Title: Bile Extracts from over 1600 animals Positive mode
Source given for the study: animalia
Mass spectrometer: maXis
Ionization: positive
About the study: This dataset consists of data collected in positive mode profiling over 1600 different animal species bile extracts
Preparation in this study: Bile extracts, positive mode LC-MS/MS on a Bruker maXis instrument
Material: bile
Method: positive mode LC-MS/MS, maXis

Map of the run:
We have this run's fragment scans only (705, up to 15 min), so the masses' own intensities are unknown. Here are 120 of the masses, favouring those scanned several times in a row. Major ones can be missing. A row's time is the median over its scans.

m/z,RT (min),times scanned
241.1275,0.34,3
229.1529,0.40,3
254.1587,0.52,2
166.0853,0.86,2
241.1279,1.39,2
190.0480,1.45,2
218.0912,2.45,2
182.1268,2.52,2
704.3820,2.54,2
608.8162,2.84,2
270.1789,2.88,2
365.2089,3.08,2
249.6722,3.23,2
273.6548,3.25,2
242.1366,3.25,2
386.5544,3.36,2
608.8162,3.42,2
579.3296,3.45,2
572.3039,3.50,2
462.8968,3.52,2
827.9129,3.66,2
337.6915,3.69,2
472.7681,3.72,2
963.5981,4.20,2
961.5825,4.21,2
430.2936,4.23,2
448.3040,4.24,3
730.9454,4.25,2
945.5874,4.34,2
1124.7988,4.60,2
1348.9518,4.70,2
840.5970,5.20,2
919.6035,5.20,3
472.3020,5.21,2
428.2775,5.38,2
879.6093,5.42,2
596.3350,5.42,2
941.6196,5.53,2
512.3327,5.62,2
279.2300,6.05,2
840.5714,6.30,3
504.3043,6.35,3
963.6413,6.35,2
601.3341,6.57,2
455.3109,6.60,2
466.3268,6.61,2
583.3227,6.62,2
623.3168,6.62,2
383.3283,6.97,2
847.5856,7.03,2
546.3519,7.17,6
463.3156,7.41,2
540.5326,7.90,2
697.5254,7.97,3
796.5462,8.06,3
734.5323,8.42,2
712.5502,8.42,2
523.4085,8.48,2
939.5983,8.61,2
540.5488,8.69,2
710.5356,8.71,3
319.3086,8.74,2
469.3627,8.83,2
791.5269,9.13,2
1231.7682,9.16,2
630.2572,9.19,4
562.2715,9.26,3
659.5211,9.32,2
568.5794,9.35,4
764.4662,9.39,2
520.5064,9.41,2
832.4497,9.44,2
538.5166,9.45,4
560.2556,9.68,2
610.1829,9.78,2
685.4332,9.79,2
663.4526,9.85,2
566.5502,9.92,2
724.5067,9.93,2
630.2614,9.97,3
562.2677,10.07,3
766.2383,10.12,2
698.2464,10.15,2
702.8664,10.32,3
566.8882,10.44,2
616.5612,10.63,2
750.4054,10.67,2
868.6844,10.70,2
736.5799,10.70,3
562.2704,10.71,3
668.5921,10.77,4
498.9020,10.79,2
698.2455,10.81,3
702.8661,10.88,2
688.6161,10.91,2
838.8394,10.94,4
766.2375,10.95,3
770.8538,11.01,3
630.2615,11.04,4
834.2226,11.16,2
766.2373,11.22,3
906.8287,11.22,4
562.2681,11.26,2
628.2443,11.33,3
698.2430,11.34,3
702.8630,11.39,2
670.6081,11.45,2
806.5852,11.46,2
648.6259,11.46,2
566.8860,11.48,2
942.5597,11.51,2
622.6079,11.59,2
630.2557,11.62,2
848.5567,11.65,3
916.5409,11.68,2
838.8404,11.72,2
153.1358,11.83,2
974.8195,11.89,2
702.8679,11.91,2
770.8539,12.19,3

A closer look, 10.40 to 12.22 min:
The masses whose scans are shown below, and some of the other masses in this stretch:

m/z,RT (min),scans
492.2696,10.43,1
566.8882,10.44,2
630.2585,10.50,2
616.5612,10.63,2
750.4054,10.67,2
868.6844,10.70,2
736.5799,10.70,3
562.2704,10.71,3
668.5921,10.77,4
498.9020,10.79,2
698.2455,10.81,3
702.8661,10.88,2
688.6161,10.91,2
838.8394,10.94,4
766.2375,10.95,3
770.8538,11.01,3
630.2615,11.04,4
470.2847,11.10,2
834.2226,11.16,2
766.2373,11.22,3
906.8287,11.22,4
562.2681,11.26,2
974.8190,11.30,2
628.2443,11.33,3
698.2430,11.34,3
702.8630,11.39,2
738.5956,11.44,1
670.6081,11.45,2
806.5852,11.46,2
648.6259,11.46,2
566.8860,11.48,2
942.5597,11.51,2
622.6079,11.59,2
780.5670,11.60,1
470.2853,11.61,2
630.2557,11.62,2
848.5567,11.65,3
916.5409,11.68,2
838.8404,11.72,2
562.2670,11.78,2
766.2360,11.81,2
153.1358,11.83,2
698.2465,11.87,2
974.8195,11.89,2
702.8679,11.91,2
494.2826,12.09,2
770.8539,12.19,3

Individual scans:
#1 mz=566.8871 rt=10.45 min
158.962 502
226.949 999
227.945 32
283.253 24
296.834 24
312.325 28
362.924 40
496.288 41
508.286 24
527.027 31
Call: Likely salt cluster ion. Confidence 0.80.

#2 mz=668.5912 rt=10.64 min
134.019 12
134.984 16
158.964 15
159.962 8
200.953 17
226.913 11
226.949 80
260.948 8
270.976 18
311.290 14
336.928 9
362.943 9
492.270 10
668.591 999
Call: Likely inorganic or metal-containing ion. Confidence 0.80.

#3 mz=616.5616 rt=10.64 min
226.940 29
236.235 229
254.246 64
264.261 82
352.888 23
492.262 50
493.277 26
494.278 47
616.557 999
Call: Likely the lipid Cer 40:4;O2 (C40H73NO3, [M+H]+). Confidence 0.72.
Fragment ions:
  236.235 C16H30N+
  254.246 C16H32NO+
  616.557 C40H74NO3+ precursor

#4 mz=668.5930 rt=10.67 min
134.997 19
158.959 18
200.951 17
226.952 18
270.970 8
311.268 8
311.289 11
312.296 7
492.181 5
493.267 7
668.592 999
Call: Ion formula probably C42H79NNaO3+. Another ion of the same compound would help confirm this.

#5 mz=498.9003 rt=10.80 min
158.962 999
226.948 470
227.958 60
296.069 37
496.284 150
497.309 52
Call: Likely salt cluster ion. This scan alone may not settle the call. Confidence 0.78.

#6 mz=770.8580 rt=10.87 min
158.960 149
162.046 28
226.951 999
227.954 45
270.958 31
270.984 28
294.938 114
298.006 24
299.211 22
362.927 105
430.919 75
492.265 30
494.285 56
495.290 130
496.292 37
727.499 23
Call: Reads as salt cluster ion (C11H7O18F6Na10+). Confidence 0.90.

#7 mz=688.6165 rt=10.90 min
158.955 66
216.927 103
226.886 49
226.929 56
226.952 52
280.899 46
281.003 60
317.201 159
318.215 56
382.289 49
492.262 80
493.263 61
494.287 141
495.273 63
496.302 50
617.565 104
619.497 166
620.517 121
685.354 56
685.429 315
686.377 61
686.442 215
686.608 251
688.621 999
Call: Likely inorganic or metal-containing ion. This scan alone may not settle the call. Confidence 0.78.

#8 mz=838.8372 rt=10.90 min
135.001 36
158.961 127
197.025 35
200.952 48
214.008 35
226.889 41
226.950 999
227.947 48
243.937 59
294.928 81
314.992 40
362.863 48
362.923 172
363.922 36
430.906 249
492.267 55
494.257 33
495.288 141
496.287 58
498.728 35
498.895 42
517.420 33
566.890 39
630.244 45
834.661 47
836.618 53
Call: Likely salt cluster ion. Confidence 0.89.

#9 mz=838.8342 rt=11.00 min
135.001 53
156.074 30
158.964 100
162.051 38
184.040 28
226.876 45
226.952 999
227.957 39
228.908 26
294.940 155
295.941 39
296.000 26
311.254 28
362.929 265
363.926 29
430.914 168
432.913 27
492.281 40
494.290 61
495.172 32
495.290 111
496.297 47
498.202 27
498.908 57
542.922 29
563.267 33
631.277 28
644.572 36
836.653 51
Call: Likely salt cluster ion. Confidence 0.89.

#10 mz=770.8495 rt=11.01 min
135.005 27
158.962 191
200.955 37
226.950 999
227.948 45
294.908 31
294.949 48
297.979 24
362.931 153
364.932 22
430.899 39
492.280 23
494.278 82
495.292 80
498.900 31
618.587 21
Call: Likely salt cluster ion. Confidence 0.90.

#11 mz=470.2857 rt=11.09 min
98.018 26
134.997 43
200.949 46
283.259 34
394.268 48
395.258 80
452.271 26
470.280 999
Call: Ion formula probably C26H41NNaO5+. Another ion of the same compound would help confirm this. Confidence 0.63.
Fragment ions:
  452.271 C26H39NNaO4+ (loss of H2O)
  470.280 C26H41NNaO5+ precursor

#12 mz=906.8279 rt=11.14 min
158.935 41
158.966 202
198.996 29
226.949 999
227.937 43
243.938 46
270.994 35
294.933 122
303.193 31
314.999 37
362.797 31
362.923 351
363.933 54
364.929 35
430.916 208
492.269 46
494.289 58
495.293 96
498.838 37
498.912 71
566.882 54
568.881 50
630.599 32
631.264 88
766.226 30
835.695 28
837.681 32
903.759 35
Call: Likely salt cluster ion. This scan alone may not settle the call. Confidence 0.85.

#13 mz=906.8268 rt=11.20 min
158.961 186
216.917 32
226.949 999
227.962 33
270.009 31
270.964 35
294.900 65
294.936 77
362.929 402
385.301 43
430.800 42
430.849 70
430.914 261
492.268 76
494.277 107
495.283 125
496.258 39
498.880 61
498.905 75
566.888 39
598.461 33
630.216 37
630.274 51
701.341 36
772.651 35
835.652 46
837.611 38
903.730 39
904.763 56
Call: Likely salt cluster ion. Confidence 0.90.

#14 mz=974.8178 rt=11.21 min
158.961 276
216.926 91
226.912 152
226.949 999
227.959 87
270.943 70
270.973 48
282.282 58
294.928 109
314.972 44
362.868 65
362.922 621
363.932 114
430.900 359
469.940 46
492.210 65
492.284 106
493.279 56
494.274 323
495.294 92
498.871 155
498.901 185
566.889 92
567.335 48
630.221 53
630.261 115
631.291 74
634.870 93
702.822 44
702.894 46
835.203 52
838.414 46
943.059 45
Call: Ion formula probably C63H108NO6+. This scan alone may not settle the call. Much of the strong signal is not assigned to this ion.

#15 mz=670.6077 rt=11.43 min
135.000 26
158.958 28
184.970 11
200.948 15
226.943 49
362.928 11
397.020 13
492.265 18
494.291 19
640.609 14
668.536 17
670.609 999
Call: Likely inorganic or metal-containing ion. This scan alone may not settle the call. Confidence 0.78.

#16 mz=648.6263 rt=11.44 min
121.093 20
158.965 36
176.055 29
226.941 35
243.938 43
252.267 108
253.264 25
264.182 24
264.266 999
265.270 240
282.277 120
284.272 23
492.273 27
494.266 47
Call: The fragments point to ceramide: Cer 18:1;O2/24:1, C42H81NO3, [M+H]+. Double-bond positions are not determined.
Fragment ions:
  252.267 C17H34N+
  264.266 C18H34N+
  282.277 C18H36NO+

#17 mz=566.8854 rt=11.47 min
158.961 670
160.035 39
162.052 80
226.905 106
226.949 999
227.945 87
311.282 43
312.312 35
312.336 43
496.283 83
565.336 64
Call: Likely salt cluster ion. Confidence 0.86.

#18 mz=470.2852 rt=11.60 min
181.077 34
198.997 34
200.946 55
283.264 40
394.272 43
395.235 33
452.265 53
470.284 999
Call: Ion formula probably C26H41NNaO5+. Another ion of the same compound would help confirm this.

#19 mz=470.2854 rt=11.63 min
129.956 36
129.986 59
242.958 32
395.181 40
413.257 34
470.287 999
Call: Ion formula probably C26H41NNaO5+. Another ion of the same compound would help confirm this.

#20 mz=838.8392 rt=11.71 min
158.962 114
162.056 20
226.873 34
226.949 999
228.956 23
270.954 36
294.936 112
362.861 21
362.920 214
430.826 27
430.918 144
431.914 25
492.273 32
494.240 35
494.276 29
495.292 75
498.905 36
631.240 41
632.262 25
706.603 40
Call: Likely salt cluster ion. Confidence 0.89.

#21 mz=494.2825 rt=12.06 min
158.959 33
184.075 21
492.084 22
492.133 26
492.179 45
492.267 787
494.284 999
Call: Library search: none. Candidate ion formulas, none certain: C21H46NNaO8P+, score 0.15.

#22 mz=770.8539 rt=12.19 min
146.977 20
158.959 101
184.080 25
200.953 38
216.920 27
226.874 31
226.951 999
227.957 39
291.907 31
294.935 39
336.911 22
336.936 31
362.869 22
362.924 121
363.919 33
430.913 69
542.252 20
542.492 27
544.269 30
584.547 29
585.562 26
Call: Likely salt cluster ion. Confidence 0.90.

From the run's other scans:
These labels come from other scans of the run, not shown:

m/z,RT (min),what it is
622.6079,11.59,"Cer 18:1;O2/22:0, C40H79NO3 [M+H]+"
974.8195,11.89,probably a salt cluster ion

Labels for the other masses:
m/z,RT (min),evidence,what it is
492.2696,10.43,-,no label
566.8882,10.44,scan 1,probably a salt cluster ion
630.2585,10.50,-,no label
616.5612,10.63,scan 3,"likely Cer 40:4;O2, C40H73NO3 [M+H]+"
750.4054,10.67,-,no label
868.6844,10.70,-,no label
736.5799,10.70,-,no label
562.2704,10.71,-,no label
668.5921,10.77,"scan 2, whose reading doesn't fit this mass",no label
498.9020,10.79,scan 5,probably a salt cluster ion
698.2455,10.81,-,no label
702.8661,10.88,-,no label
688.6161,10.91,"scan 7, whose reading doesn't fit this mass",no label
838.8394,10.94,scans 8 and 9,probably a salt cluster ion
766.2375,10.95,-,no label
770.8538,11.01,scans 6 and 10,probably a salt cluster ion
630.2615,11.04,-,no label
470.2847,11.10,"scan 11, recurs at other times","tentatively C26H41NNaO5+ (perhaps background, or a peak's tail)"
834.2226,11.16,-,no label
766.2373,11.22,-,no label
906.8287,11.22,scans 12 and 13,probably a salt cluster ion
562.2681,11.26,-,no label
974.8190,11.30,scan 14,tentatively C63H108NO6+ (the spectrum may be mixed)
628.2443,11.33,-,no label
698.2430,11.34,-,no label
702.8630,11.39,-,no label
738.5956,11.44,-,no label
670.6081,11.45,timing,probably [M+Na]+ of the molecule that gives 648.6259 (Cer 18:1;O2/24:1)
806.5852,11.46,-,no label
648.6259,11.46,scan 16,"Cer 18:1;O2/24:1, C42H81NO3 [M+H]+"
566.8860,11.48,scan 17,probably a salt cluster ion
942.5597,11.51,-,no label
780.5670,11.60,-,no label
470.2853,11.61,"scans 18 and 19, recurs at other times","tentatively C26H41NNaO5+ (perhaps background, or a peak's tail)"
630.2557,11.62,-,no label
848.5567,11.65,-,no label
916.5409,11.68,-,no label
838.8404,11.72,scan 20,probably a salt cluster ion
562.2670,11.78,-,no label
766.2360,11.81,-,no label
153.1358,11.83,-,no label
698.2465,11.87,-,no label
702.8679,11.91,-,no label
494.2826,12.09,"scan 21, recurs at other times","no label (perhaps background, or a peak's tail)"
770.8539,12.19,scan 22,probably a salt cluster ion

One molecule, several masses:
- At 11.46 min, 2 masses probably come from one molecule, Cer 18:1;O2/24:1 (C42H81NO3): 648.6259 [M+H]+ and 670.6081 [M+Na]+.